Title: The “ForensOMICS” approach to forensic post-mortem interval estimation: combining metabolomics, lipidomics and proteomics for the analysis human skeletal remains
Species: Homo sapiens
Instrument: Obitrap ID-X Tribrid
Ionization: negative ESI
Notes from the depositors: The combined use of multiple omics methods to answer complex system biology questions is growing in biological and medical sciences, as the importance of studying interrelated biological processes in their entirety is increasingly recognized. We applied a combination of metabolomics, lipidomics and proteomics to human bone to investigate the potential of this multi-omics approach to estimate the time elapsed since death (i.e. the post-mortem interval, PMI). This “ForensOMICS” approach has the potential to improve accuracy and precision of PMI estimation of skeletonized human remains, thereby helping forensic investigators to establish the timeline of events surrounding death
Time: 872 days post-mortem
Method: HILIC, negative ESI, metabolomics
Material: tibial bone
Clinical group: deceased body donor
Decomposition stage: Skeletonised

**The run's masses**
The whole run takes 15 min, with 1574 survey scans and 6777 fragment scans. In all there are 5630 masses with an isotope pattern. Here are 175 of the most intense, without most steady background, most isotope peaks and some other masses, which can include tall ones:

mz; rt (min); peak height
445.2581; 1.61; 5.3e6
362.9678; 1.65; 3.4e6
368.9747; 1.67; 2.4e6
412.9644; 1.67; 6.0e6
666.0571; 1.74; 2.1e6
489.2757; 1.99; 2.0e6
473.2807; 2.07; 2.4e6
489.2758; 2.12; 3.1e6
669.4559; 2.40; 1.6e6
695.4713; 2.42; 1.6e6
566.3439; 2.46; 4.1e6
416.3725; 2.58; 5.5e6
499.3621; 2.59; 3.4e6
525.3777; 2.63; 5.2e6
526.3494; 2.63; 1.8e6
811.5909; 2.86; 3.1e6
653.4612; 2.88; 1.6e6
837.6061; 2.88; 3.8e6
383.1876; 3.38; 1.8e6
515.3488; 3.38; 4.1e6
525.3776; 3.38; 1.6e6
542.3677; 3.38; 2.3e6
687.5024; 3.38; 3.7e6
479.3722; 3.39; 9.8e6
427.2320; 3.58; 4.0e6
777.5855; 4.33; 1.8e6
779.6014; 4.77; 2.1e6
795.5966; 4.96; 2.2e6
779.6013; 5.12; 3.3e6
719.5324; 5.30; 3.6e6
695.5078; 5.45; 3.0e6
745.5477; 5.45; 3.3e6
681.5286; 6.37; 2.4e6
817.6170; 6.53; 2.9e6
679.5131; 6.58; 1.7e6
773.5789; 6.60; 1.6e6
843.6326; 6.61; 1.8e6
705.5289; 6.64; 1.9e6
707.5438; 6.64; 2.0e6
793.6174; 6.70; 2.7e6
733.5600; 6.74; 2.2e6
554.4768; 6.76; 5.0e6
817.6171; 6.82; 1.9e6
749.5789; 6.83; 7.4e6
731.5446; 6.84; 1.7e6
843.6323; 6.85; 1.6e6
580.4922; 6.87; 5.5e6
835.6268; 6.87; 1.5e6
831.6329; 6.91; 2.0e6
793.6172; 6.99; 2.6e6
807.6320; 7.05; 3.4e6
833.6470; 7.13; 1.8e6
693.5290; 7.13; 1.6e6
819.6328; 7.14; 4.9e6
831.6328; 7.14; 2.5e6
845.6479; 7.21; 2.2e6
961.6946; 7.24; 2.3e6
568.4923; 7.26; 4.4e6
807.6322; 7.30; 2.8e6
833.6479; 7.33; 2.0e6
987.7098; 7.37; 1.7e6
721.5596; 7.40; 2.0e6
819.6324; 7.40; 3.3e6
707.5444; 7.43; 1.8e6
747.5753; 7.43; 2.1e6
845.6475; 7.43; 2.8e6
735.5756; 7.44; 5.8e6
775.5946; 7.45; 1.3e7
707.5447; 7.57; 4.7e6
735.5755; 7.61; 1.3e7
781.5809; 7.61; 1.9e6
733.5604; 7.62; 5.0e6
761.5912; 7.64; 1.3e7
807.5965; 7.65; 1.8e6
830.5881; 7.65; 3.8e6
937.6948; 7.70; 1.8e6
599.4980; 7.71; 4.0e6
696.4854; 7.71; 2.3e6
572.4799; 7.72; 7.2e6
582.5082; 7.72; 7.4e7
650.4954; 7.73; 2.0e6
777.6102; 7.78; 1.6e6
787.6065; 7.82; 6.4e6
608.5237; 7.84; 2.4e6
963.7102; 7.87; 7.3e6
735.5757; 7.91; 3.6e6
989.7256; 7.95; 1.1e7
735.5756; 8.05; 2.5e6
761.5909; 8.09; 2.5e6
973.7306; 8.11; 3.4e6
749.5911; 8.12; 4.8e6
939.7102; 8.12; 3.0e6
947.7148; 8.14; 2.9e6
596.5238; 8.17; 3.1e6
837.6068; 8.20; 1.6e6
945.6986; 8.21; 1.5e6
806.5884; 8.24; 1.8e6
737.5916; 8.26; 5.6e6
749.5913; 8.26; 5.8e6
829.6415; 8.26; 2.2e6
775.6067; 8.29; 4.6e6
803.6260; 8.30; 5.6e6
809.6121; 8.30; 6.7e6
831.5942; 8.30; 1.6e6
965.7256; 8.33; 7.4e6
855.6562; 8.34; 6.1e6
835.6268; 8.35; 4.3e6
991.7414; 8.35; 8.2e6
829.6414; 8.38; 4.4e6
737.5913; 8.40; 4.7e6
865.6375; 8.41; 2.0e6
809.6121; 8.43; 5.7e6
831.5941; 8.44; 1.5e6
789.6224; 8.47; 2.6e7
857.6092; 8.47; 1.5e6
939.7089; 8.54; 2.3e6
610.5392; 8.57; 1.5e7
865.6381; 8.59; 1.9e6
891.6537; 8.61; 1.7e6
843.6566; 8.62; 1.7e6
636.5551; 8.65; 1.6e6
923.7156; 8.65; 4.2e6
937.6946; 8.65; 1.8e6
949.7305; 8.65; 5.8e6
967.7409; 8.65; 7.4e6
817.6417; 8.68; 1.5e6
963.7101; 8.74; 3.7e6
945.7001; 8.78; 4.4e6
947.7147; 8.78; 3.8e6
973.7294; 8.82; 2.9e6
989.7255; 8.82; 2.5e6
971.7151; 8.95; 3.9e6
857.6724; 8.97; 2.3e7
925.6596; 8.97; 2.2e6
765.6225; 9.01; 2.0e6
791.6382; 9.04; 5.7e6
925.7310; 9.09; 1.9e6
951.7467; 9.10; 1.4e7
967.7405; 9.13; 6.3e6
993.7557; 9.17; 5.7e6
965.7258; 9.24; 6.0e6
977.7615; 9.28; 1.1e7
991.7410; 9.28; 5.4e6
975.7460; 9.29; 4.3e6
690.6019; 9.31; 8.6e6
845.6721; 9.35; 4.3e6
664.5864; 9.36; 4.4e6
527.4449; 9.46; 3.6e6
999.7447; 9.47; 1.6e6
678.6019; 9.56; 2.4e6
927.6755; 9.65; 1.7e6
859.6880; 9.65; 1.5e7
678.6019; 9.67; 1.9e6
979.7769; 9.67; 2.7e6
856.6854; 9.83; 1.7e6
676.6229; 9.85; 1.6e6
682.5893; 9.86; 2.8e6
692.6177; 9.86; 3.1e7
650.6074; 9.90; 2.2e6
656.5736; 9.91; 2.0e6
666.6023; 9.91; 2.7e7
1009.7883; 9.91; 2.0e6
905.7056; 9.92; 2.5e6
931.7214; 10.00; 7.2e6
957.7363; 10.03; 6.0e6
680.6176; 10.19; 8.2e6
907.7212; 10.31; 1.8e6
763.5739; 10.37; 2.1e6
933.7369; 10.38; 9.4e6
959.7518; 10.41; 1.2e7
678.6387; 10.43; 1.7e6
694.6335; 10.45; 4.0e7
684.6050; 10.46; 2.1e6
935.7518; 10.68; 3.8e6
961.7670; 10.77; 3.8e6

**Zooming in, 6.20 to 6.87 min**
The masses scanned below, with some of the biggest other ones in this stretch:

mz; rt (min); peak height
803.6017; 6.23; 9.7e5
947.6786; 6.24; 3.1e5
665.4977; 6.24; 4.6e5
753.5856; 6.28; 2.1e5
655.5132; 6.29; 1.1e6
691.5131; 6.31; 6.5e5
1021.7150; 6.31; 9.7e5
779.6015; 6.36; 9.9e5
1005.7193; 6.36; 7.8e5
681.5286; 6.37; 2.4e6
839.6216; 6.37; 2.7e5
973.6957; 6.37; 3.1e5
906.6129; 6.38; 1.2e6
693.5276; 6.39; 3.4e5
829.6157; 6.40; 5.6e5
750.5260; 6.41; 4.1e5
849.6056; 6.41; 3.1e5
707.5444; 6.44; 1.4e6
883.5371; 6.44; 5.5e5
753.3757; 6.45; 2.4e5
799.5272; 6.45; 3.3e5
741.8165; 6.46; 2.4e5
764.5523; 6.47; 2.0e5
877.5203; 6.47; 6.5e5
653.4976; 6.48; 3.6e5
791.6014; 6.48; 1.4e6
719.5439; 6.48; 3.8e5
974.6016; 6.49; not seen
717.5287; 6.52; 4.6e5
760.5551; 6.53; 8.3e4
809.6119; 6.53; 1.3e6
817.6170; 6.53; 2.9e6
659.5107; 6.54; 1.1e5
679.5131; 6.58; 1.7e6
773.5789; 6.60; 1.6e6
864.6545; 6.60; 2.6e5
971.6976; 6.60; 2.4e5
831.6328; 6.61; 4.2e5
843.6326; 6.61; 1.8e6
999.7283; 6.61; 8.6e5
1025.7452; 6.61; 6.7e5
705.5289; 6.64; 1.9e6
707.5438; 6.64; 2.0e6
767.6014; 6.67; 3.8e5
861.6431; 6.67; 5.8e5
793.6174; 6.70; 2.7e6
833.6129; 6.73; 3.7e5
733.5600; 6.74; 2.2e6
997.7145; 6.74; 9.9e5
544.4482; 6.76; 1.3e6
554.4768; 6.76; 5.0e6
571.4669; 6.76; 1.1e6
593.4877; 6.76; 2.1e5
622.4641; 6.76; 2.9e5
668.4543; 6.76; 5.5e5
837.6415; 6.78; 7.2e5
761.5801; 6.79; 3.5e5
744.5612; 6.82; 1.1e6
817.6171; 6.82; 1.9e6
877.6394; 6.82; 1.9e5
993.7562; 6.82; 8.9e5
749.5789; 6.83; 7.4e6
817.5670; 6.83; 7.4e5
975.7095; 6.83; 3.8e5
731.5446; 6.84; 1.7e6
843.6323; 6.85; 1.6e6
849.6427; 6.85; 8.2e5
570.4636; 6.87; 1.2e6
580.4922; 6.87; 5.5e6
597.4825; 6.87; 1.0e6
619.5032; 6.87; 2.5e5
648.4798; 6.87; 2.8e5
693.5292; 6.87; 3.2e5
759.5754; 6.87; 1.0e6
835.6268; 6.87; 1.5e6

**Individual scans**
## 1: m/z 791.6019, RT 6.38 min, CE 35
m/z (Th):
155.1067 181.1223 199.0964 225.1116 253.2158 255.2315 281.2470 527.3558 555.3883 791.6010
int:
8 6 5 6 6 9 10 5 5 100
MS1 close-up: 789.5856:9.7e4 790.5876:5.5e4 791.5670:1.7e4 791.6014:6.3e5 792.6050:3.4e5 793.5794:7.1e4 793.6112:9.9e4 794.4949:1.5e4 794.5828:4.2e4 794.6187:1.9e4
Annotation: Ion formula probably C47H83O9-. Confidence 0.90.
Assigned peaks: 791.6010 precursor | 555.3883 C31H55O8- | 527.3558 C29H51O8- | 281.2470 C18H33O2- | 255.2315 C16H31O2- | 253.2158 C16H29O2- | 225.1116 C12H17O4- | 199.0964 C10H15O4- | 181.1223 C11H17O2- | 155.1067 C9H15O2-

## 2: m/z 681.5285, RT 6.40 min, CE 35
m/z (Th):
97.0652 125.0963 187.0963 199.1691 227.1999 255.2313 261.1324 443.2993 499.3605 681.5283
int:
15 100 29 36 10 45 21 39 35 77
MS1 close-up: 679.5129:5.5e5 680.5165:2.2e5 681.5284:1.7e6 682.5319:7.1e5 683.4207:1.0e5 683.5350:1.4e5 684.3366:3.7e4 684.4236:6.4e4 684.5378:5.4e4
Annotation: Ion formula probably C40H73O8-.
Assigned peaks: 681.5283 precursor | 499.3605 C28H51O7- (C12H22O lost) | 443.2993 C24H43O7- | 261.1324 C12H21O6- | 255.2313 C16H31O2- | 227.1999 C14H27O2- | 199.1691 C12H23O2- | 187.0963 C9H15O4- | 125.0963 C8H13O- | 97.0652 C6H9O-

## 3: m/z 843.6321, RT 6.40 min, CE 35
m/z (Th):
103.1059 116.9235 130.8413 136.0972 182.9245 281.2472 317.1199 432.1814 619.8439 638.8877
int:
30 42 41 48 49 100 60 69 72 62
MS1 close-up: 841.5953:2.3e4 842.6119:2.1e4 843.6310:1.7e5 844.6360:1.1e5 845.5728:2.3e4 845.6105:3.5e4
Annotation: Ion formula probably C51H87O9-. A better scan would help confirm this. Some main peaks are unassigned, so the spectrum may be mixed.

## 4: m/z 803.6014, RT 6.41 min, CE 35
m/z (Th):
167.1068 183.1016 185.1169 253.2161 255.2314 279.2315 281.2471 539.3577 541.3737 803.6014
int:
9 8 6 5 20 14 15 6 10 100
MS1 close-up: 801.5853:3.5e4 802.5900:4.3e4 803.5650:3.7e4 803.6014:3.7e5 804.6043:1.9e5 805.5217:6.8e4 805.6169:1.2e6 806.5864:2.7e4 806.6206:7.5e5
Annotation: Ion formula probably C48H83O9-.
Assigned peaks: 803.6014 precursor | 541.3737 C30H53O8- | 539.3577 C30H51O8- | 281.2471 C18H33O2- | 279.2315 C18H31O2- | 255.2314 C16H31O2- | 253.2161 C16H29O2- | 185.1169 C10H17O3- | 183.1016 C10H15O3- | 167.1068 C10H15O2-

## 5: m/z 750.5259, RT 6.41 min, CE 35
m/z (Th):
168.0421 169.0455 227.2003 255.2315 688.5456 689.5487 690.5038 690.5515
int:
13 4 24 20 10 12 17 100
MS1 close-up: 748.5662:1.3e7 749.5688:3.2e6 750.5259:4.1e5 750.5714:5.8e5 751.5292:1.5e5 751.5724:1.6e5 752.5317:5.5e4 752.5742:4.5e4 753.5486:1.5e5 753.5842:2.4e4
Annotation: Composition C39H77NO10P-; not identified further. A better scan would help confirm this. The spectrum may be mixed.

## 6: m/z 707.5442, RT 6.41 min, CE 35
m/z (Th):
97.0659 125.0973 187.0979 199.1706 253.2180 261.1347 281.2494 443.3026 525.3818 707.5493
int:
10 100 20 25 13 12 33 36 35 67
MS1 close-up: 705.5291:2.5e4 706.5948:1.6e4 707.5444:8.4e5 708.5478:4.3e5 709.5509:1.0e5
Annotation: Ion formula probably C42H75O8-.
Assigned peaks: 707.5493 precursor | 525.3818 C30H53O7- (C12H22O lost) | 443.3026 C24H43O7- | 281.2494 C18H33O2- | 261.1347 C12H21O6- | 253.2180 C16H29O2- | 199.1706 C12H23O2- | 187.0979 C9H15O4- | 125.0973 C8H13O- | 97.0659 C6H9O-

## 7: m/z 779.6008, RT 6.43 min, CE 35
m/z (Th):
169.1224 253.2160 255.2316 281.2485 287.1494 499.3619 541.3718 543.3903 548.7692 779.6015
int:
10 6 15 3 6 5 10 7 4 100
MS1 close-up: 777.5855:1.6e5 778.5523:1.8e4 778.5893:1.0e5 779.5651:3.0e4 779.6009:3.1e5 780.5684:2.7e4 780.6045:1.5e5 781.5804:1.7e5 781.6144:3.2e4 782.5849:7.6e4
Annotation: Ion formula probably C46H83O9-.
Assigned peaks: 779.6015 precursor | 543.3903 C30H55O8- | 541.3718 C30H53O8- | 499.3619 C28H51O7- | 287.1494 C14H23O6- | 281.2485 C18H33O2- | 255.2316 C16H31O2- | 253.2160 C16H29O2- | 169.1224 C10H17O2-

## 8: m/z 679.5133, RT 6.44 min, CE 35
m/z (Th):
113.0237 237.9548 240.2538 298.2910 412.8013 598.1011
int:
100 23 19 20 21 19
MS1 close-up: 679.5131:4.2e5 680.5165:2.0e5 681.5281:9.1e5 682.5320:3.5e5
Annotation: Ion formula probably C40H71O8-. Some main peaks are unassigned, so the spectrum may be mixed.

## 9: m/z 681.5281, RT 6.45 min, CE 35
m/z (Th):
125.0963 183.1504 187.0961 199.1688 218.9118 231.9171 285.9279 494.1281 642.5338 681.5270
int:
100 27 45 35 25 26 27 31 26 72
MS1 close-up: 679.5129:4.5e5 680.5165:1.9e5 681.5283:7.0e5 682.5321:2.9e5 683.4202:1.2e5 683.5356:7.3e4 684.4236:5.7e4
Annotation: Composition C40H73O8-; not identified further. A better scan would help confirm this.

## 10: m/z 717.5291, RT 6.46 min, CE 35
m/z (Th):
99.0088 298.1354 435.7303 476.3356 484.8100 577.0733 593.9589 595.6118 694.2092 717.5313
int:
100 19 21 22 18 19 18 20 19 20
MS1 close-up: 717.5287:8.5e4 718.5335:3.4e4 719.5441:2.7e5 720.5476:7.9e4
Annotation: Tentative formulas, best first: C43H73O8-, score 0.13.

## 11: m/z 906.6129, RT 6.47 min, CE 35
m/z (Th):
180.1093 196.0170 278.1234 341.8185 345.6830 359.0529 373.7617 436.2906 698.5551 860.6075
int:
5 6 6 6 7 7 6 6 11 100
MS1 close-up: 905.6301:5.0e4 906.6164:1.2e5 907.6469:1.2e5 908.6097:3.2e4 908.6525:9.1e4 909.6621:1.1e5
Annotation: Ion formula probably C47H88NO15-. A better scan would help confirm this. Confidence 0.70.
Assigned peaks: 860.6075 C46H86NO13- (CH2O2 lost) | 698.5551 C40H76NO8- | 436.2906 C21H42NO8- | 278.1234 C11H20NO7-

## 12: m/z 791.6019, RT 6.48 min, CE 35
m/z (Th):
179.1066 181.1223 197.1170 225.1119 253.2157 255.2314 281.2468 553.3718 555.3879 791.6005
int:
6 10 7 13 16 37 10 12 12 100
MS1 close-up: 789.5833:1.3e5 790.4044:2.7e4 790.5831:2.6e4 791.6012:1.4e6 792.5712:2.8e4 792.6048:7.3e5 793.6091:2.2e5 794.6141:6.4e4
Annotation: Ion formula probably C47H83O9-. Confidence 0.67.
Assigned peaks: 791.6005 precursor | 555.3879 C31H55O8- | 553.3718 C31H53O8- | 281.2468 C18H33O2- | 255.2314 C16H31O2- | 253.2157 C16H29O2- | 225.1119 C12H17O4- | 197.1170 C11H17O3- | 181.1223 C11H17O2- | 179.1066 C11H15O2-

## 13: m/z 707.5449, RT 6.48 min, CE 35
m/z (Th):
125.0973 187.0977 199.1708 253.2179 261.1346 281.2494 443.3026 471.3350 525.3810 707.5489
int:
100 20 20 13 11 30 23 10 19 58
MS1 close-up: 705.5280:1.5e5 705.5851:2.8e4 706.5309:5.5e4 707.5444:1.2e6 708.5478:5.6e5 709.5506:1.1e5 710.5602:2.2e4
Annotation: Ion formula probably C42H75O8-.
Assigned peaks: 707.5489 precursor | 525.3810 C30H53O7- (C12H22O lost) | 471.3350 C26H47O7- | 443.3026 C24H43O7- | 281.2494 C18H33O2- | 261.1346 C12H21O6- | 253.2179 C16H29O2- | 199.1708 C12H23O2- | 187.0977 C9H15O4- | 125.0973 C8H13O-

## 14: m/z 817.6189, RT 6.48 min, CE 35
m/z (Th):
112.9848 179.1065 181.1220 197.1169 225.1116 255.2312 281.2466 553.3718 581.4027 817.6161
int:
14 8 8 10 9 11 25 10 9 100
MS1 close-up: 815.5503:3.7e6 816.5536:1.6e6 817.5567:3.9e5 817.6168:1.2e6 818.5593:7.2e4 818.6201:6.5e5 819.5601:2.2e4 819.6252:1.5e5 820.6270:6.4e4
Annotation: Ion formula probably C49H85O9-.
Assigned peaks: 817.6161 precursor | 581.4027 C33H57O8- | 553.3718 C31H53O8- | 281.2466 C18H33O2- | 255.2312 C16H31O2- | 225.1116 C12H17O4- | 197.1169 C11H17O3- | 181.1220 C11H17O2- | 179.1065 C11H15O2-

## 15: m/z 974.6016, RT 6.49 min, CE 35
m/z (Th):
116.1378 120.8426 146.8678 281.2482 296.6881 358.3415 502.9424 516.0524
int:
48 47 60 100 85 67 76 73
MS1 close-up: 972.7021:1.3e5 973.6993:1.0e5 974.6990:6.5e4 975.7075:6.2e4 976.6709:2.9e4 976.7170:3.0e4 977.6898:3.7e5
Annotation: Ion formula probably C48H89NNaO17-. This ion alone may not settle the call.

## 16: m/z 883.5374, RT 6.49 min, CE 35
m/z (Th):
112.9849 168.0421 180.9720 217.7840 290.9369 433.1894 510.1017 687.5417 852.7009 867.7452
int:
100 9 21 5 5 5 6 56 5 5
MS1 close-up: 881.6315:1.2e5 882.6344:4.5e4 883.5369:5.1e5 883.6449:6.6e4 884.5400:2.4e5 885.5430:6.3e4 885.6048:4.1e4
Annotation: Ion formula probably C47H80O13P-. A better scan would help confirm this. Some main peaks are unassigned, so the spectrum may be mixed.

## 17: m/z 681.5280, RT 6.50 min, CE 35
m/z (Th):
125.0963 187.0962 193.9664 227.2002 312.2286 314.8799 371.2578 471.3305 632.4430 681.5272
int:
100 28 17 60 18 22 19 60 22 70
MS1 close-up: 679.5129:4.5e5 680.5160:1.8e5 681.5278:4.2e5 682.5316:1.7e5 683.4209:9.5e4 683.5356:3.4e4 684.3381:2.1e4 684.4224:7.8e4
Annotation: Ion formula probably C40H73O8-.
Assigned peaks: 681.5272 precursor | 471.3305 C26H47O7- | 371.2578 C24H35O3- | 227.2002 C14H27O2- | 187.0962 C9H15O4- | 125.0963 C8H13O-

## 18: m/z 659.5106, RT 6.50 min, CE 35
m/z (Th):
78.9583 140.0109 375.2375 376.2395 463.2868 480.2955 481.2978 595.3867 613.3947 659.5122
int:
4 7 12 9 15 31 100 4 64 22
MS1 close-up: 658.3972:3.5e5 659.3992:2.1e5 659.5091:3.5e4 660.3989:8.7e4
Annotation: Ion formula probably C36H72N2O6P-. Some main peaks are unassigned, so the spectrum may be mixed. The spectrum may be mixed.

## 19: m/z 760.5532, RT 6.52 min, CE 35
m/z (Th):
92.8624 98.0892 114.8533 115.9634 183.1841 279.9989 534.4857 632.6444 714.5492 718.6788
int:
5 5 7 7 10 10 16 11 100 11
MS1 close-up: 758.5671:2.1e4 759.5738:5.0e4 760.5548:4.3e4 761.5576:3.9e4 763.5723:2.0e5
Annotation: Composition C41H78NO11-; not identified further. A better scan would help confirm this. Confidence 0.97.
Assigned peaks: 714.5492 C40H76NO9- (CH2O2 lost) | 534.4857 C34H64NO3-

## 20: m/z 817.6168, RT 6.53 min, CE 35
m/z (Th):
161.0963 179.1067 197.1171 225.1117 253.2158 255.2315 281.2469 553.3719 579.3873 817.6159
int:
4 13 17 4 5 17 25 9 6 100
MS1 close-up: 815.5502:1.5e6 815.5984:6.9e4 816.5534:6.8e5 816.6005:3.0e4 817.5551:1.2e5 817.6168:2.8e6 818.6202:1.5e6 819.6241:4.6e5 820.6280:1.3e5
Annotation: Ion formula probably C49H85O9-.
Assigned peaks: 817.6159 precursor | 579.3873 C33H55O8- | 553.3719 C31H53O8- | 281.2469 C18H33O2- | 255.2315 C16H31O2- | 253.2158 C16H29O2- | 225.1117 C12H17O4- | 197.1171 C11H17O3- | 179.1067 C11H15O2- | 161.0963 C11H13O-

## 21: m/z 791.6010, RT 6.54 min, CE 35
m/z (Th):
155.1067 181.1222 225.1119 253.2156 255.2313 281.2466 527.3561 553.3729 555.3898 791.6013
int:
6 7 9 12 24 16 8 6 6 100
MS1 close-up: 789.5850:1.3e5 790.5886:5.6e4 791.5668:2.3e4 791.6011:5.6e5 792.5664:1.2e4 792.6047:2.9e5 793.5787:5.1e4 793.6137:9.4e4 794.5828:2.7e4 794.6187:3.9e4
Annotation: Ion formula probably C47H83O9-. Confidence 0.67.
Assigned peaks: 791.6013 precursor | 555.3898 C31H55O8- | 553.3729 C31H53O8- | 527.3561 C29H51O8- | 281.2466 C18H33O2- | 255.2313 C16H31O2- | 253.2156 C16H29O2- | 225.1119 C12H17O4- | 181.1222 C11H17O2- | 155.1067 C9H15O2-

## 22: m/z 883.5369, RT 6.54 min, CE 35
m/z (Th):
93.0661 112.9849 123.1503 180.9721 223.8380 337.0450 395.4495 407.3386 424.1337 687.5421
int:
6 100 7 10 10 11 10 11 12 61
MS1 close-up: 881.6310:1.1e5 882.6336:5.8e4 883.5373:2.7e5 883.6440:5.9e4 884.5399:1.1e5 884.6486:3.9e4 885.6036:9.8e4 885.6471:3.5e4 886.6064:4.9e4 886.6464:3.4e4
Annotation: Ion formula probably C47H80O13P-. A better scan would help confirm this. Some main peaks are unassigned, so the spectrum may be mixed.

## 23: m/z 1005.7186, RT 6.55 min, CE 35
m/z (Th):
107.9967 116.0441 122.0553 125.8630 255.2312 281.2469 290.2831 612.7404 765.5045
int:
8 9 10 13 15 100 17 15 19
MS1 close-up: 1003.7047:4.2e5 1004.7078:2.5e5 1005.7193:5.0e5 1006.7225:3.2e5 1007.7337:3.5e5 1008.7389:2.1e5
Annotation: Ion formula probably C58H102O11P-. Confidence 0.52.
Assigned peaks: 765.5045 C43H74O9P- | 281.2469 C18H33O2- | 255.2312 C16H31O2-
Structure candidates for C58H103O11P [M-H]-, most likely first: CCC=CCC=CCC=CCC=CCCC(=O)OC(CO)COP(=O)(O)OCC(COC(=O)CCCCCCCC=CCCCCCCCC)OC(=O)CCCCCCCCCCCCCCCCC: 16% | CCC=CCC=CCC=CCCCCCC(=O)OCC(COP(=O)(O)OCC(CO)OC(=O)CCCCCCCC=CCCCCCCCC)OC(=O)CCCCCCCC=CCCCCCCCC: 8% | CCC=CCC=CCC=CCC=CCCCCC(=O)OC(COC(=O)CCCCCCCC=CCCCCCCCC)COP(=O)(O)OCC(CO)OC(=O)CCCCCCCCCCCCCCC: 6% | CCC=CCC=CCC=CCCCCCC(=O)OC(CO)COP(=O)(O)OCC(COC(=O)CCCCCCCC=CCCCCCCCC)OC(=O)CCCCCCCC=CCCCCCCCC: 4% | not listed: 66%

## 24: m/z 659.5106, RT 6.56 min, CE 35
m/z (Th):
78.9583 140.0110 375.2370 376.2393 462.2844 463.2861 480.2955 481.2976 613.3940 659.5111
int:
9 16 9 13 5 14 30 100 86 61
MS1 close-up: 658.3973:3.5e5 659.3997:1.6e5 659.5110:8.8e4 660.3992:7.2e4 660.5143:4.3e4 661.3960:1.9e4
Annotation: Ion formula probably C36H72N2O6P-. Some main peaks are unassigned, so the spectrum may be mixed. The spectrum may be mixed.

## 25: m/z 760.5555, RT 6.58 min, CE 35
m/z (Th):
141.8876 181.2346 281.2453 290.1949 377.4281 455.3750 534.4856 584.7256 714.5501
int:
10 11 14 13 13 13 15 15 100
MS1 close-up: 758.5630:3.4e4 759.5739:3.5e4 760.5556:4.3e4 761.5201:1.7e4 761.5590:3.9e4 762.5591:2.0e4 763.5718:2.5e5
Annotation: Composition C41H78NO11-; not identified further. Confidence 0.94. Class: Sphingolipids. A better scan would help confirm this.
Assigned peaks: 714.5501 C40H76NO9- (CH2O2 lost) | 534.4856 C34H64NO3- | 455.3750 C27H51O5- | 290.1949 C14H28NO5- | 281.2453 C18H33O2-

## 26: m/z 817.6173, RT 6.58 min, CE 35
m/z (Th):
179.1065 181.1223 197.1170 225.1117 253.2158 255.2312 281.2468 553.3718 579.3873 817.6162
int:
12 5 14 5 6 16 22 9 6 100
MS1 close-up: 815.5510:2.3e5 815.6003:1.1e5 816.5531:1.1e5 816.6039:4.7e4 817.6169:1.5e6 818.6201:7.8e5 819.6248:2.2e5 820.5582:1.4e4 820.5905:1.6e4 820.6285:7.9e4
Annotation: Ion formula probably C49H85O9-.
Assigned peaks: 817.6162 precursor | 579.3873 C33H55O8- | 553.3718 C31H53O8- | 281.2468 C18H33O2- | 255.2312 C16H31O2- | 253.2158 C16H29O2- | 225.1117 C12H17O4- | 197.1170 C11H17O3- | 181.1223 C11H17O2- | 179.1065 C11H15O2-

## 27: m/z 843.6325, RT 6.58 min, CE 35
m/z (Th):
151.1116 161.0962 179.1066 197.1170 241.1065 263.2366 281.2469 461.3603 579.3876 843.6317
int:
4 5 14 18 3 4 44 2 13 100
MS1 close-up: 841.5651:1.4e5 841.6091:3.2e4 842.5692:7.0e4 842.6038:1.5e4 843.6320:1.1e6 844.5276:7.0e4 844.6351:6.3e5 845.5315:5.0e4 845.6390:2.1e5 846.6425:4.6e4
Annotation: Ion formula probably C51H87O9-.
Assigned peaks: 843.6317 precursor | 579.3876 C33H55O8- | 461.3603 C29H49O4- | 281.2469 C18H33O2- | 263.2366 C18H31O- | 241.1065 C12H17O5- | 197.1170 C11H17O3- | 179.1066 C11H15O2- | 161.0962 C11H13O- | 151.1116 C10H15O-

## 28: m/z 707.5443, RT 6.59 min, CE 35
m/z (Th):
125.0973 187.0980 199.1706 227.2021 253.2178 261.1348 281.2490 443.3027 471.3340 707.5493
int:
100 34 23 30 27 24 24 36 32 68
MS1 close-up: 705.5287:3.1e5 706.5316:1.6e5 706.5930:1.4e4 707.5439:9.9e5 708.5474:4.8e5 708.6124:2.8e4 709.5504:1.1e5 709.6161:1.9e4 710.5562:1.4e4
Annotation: Ion formula probably C42H75O8-.
Assigned peaks: 707.5493 precursor | 471.3340 C26H47O7- | 443.3027 C24H43O7- | 281.2490 C18H33O2- | 261.1348 C12H21O6- | 253.2178 C16H29O2- | 227.2021 C14H27O2- | 199.1706 C12H23O2- | 187.0980 C9H15O4- | 125.0973 C8H13O-

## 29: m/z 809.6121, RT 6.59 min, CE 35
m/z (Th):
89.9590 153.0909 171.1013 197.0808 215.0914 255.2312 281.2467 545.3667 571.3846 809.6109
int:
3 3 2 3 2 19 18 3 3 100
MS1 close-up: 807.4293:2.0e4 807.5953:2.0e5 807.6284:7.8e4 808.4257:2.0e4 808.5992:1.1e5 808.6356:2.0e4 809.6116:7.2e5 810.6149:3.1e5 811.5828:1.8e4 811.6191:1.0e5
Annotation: Ion formula probably C47H85O10-. Confidence 0.83.
Assigned peaks: 809.6109 precursor | 571.3846 C31H55O9- | 545.3667 C29H53O9- | 281.2467 C18H33O2- | 255.2312 C16H31O2- | 215.0914 C10H15O5- | 197.0808 C10H13O4- | 171.1013 C9H15O3- | 153.0909 C9H13O2-

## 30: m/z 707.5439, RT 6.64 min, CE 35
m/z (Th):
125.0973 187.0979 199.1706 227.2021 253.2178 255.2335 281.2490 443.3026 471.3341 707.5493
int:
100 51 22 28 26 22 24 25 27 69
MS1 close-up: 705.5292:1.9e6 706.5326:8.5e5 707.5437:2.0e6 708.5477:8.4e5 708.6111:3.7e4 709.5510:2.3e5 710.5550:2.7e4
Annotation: Ion formula probably C42H75O8-.
Assigned peaks: 707.5493 precursor | 471.3341 C26H47O7- | 443.3026 C24H43O7- | 281.2490 C18H33O2- | 255.2335 C16H31O2- | 253.2178 C16H29O2- | 227.2021 C14H27O2- | 199.1706 C12H23O2- | 187.0979 C9H15O4- | 125.0973 C8H13O-

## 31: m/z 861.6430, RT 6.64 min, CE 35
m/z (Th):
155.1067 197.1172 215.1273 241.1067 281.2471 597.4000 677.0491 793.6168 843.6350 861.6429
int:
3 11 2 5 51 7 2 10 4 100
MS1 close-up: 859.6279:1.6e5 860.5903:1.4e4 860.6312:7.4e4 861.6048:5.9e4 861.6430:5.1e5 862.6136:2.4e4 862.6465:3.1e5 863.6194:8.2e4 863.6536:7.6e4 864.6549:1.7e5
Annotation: Ion formula probably C51H89O10-.
Assigned peaks: 861.6429 precursor | 843.6350 C51H87O9- (H2O lost) | 793.6168 C47H85O9- (C4H4O lost) | 597.4000 C33H57O9- | 281.2471 C18H33O2- | 241.1067 C12H17O5- | 215.1273 C11H19O4- | 197.1172 C11H17O3- | 155.1067 C9H15O2-

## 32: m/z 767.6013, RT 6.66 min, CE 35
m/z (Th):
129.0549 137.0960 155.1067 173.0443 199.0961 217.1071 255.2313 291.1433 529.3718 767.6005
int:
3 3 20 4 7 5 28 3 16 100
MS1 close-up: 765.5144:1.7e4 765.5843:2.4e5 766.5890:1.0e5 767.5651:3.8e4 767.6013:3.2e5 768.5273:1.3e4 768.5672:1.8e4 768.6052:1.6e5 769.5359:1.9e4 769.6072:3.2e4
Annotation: Ion formula probably C45H83O9-.
Assigned peaks: 767.6005 precursor | 529.3718 C29H53O8- | 291.1433 C13H23O7- | 255.2313 C16H31O2- | 217.1071 C10H17O5- | 199.0961 C10H15O4- | 173.0443 C7H9O5- | 155.1067 C9H15O2- | 137.0960 C9H13O- | 129.0549 C6H9O3-

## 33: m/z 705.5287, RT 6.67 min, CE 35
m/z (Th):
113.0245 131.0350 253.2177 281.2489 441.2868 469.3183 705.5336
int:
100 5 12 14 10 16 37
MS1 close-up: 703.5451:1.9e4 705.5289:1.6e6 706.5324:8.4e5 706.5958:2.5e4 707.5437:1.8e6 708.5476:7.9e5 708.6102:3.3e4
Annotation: Ion formula probably C42H73O8-. Confidence 0.64.
Assigned peaks: 705.5336 precursor | 469.3183 C26H45O7- | 441.2868 C24H41O7- | 281.2489 C18H33O2- | 253.2177 C16H29O2- | 131.0350 C5H7O4- | 113.0245 C5H5O3-

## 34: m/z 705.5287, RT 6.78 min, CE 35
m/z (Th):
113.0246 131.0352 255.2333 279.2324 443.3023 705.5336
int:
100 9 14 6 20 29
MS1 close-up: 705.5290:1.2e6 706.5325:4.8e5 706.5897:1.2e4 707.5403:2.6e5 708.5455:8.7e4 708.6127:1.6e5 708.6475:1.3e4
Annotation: Ion formula probably C42H73O8-.
Assigned peaks: 705.5336 precursor | 443.3023 C24H43O7- | 279.2324 C18H31O2- | 255.2333 C16H31O2- | 131.0352 C5H7O4- | 113.0246 C5H5O3-

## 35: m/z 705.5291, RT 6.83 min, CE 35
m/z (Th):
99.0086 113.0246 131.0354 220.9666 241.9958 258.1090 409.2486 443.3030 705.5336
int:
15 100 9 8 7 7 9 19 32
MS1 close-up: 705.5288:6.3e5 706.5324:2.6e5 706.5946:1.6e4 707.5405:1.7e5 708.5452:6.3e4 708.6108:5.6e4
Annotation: Ion formula probably C42H73O8-.
Assigned peaks: 705.5336 precursor | 443.3030 C24H43O7- | 131.0354 C5H7O4- | 113.0246 C5H5O3- | 99.0086 C4H3O3-

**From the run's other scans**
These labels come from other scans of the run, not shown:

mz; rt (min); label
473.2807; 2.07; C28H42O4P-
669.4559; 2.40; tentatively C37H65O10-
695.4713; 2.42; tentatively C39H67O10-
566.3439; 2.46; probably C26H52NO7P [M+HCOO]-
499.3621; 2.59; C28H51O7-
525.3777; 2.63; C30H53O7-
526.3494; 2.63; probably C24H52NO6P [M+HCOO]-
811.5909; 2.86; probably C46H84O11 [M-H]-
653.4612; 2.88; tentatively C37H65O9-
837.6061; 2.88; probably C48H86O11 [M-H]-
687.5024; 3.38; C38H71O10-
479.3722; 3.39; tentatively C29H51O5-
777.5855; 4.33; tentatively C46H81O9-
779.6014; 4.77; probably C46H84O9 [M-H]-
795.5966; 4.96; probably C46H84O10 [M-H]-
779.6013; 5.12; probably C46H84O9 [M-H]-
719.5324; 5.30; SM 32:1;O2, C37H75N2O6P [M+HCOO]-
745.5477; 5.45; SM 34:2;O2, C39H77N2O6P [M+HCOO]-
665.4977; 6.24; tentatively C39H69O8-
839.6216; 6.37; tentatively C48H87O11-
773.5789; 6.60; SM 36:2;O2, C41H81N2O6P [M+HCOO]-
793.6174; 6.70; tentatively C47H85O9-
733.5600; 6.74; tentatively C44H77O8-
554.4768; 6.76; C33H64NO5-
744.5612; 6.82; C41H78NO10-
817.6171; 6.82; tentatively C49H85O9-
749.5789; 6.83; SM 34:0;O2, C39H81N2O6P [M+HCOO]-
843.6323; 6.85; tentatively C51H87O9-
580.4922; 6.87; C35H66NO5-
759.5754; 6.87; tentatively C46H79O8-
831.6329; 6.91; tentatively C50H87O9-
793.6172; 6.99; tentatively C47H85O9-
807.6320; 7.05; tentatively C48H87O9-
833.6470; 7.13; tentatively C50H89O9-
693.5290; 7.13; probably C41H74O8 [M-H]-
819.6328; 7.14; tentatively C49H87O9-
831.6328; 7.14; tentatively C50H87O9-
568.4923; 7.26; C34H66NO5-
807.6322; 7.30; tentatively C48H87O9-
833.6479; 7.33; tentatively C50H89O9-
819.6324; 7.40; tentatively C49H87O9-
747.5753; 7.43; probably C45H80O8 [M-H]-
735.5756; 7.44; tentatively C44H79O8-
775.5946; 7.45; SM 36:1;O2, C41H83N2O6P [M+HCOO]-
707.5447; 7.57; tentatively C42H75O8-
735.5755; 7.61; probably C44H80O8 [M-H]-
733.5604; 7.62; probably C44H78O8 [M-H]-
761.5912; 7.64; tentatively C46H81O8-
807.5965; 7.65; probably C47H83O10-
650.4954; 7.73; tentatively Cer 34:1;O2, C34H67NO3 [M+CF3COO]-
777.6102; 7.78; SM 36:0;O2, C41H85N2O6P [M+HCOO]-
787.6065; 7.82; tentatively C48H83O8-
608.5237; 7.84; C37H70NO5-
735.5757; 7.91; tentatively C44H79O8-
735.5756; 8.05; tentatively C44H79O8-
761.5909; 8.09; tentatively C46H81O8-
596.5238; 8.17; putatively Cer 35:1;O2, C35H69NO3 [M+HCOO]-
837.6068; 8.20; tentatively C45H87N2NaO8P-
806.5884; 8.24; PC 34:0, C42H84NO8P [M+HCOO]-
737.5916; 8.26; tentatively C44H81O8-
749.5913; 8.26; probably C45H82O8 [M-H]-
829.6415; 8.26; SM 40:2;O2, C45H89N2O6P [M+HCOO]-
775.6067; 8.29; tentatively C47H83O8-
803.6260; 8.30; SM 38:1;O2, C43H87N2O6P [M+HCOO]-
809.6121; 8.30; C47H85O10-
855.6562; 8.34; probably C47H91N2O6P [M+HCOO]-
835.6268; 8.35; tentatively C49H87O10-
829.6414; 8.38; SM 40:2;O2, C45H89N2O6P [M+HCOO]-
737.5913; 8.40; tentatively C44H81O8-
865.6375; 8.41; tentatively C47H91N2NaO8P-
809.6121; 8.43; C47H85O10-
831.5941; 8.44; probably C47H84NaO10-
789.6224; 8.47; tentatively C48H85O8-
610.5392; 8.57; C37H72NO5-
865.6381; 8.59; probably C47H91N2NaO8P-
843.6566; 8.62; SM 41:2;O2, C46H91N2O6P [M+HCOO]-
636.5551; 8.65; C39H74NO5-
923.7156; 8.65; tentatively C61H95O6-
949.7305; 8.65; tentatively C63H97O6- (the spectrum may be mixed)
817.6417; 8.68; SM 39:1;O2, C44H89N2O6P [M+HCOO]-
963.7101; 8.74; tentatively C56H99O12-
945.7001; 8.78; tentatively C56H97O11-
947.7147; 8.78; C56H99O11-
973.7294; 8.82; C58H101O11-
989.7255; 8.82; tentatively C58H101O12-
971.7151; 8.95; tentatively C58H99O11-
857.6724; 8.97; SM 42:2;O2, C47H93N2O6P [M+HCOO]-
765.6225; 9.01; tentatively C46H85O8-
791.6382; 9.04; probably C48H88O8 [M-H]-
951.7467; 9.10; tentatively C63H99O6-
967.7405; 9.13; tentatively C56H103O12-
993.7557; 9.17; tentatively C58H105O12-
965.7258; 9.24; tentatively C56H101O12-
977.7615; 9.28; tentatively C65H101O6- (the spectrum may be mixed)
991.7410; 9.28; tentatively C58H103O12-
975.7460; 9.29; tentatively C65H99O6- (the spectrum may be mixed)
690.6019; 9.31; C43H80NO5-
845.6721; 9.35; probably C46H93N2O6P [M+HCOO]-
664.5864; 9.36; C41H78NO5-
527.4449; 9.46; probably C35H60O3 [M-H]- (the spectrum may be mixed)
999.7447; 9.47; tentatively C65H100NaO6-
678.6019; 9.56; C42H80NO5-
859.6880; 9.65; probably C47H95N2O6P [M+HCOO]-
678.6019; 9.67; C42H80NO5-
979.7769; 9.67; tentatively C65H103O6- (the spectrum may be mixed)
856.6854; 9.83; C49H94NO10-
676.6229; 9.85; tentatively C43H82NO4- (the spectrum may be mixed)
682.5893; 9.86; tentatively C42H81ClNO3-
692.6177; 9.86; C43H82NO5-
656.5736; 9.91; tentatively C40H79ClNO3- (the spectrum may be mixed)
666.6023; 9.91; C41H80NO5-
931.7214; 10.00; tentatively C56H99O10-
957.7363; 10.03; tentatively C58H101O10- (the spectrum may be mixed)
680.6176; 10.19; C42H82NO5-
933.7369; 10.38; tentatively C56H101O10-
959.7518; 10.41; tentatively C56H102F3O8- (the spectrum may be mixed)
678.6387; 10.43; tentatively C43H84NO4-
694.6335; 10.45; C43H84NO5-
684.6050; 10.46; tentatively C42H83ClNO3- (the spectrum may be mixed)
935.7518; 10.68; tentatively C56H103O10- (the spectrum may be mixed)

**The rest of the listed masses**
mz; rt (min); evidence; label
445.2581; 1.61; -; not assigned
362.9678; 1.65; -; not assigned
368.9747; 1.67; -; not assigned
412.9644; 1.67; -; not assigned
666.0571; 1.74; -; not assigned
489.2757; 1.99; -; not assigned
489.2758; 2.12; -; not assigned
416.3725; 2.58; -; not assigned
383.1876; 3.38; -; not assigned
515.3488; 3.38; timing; probably [M+Cl]- of the molecule that gives 479.3722 (tentatively C29H52O5)
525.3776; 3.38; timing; probably [M+HCOO]- of the molecule that gives 479.3722 (tentatively C29H52O5)
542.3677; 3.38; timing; probably [M+NO3]- of the molecule that gives 479.3722 (tentatively C29H52O5)
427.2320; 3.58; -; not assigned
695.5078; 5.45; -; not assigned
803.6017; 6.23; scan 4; tentatively C48H83O9-
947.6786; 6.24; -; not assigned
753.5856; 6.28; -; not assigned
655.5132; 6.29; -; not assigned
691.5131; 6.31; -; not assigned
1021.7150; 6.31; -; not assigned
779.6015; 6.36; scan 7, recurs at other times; tentatively C46H83O9- (perhaps background, or a peak's tail)
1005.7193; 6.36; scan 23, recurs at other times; tentatively C58H102O11P- (perhaps background, or a peak's tail)
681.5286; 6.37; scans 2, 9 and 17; tentatively C40H73O8-
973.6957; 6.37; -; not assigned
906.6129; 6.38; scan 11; tentatively C47H88NO15-
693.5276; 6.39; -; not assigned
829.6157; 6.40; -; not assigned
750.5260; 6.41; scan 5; probably C39H77NO10P- (the spectrum may be mixed)
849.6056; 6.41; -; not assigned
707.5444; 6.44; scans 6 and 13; tentatively C42H75O8-
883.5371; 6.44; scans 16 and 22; tentatively C47H80O13P- (the spectrum may be mixed)
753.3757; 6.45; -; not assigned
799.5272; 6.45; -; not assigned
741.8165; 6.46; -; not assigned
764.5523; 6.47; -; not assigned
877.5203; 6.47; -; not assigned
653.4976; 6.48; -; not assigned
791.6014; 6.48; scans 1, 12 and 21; tentatively C47H83O9-
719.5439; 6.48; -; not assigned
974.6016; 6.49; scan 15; tentatively C48H89NNaO17- (not in the survey scan, so doubtful)
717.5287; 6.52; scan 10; not assigned
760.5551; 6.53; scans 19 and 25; probably C41H78NO11-
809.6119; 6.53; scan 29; tentatively C47H85O10-
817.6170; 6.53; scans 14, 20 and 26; tentatively C49H85O9-
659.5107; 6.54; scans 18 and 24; tentatively C36H72N2O6P- (the spectrum may be mixed)
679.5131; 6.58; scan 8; tentatively C40H71O8- (the spectrum may be mixed)
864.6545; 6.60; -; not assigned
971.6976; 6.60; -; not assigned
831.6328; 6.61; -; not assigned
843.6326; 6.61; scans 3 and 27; tentatively C51H87O9- (the spectrum may be mixed)
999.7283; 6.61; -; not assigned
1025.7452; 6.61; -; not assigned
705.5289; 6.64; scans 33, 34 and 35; tentatively C42H73O8-
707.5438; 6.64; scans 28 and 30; tentatively C42H75O8-
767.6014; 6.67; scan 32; tentatively C45H83O9-
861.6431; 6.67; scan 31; tentatively C51H89O10-
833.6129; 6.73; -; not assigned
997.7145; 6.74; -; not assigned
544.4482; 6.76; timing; probably [M+Cl]- of the molecule that gives 554.4768 (C32H63NO3)
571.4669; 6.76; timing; probably [M+NO3]- of the molecule that gives 554.4768 (C32H63NO3)
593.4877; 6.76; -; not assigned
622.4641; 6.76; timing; probably [M+HCOO+HCOONa]- of the molecule that gives 554.4768 (C32H63NO3)
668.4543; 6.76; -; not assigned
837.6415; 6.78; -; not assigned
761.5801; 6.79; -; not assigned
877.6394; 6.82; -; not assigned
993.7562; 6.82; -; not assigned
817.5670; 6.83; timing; probably [M+HCOO+HCOONa]- of the molecule that gives 749.5789 (SM 34:0;O2)
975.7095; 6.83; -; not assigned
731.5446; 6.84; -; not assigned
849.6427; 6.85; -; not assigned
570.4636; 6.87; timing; probably [M+Cl]- of the molecule that gives 580.4922 (C34H65NO3)
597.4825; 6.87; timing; probably [M+NO3]- of the molecule that gives 580.4922 (C34H65NO3)
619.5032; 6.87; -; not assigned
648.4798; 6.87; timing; probably [M+HCOO+HCOONa]- of the molecule that gives 580.4922 (C34H65NO3)
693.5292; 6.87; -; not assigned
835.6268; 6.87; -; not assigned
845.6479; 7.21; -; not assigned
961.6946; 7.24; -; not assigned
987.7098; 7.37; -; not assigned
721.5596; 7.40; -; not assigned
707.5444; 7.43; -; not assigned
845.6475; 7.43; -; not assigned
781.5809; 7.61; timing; probably [M+HCOO]- of the molecule that gives 735.5755 (C44H80O8)
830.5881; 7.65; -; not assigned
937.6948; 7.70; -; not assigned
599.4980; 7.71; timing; probably [M+NO3]- of the molecule that gives 650.4954 (tentatively Cer 34:1;O2)
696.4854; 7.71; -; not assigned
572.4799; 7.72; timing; probably [M+Cl]- of the molecule that gives 650.4954 (tentatively Cer 34:1;O2)
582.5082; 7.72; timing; probably [M+HCOO]- of the molecule that gives 650.4954 (tentatively Cer 34:1;O2)
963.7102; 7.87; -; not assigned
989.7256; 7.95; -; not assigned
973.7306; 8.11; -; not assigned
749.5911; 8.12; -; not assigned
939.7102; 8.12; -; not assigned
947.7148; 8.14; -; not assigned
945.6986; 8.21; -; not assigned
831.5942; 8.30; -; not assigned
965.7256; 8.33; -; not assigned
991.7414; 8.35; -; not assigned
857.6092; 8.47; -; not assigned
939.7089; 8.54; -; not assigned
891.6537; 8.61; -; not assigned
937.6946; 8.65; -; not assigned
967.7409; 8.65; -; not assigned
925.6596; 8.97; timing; probably [M+HCOO+HCOONa]- of the molecule that gives 857.6724 (SM 42:2;O2)
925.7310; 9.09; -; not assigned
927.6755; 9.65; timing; probably [M+HCOO+HCOONa]- of the molecule that gives 859.6880 (C47H95N2O6P)
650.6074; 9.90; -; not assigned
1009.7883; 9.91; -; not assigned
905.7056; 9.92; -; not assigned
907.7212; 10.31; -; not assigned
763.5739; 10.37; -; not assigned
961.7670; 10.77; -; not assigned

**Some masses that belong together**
- At 3.39 min, 4 masses probably come from one molecule, C29H52O5: 479.3722 [M-H]-, 525.3776 [M+HCOO]-, 515.3488 [M+Cl]- and 542.3677 [M+NO3]-.
- At 6.76 min, 4 masses probably come from one molecule, C32H63NO3: 554.4768 [M+HCOO]-, 544.4482 [M+Cl]-, 571.4669 [M+NO3]- and 622.4641 [M+HCOO+HCOONa]-.
- At 6.83 min, 2 masses probably come from one molecule, SM 34:0;O2 (C39H81N2O6P): 749.5789 [M+HCOO]- and 817.5670 [M+HCOO+HCOONa]-.
- At 6.87 min, 4 masses probably come from one molecule, C34H65NO3: 580.4922 [M+HCOO]-, 570.4636 [M+Cl]-, 597.4825 [M+NO3]- and 648.4798 [M+HCOO+HCOONa]-.
- At 7.61 min, 2 masses probably come from one molecule, C44H80O8: 735.5755 [M-H]- and 781.5809 [M+HCOO]-.
- At 7.73 min, 4 masses probably come from one molecule, tentatively Cer 34:1;O2 (C34H67NO3): 650.4954 [M+CF3COO]-, 582.5082 [M+HCOO]-, 572.4799 [M+Cl]- and 599.4980 [M+NO3]-.
- At 8.97 min, 2 masses probably come from one molecule, SM 42:2;O2 (C47H93N2O6P): 857.6724 [M+HCOO]- and 925.6596 [M+HCOO+HCOONa]-.
- At 9.65 min, 2 masses probably come from one molecule, C47H95N2O6P: 859.6880 [M+HCOO]- and 927.6755 [M+HCOO+HCOONa]-.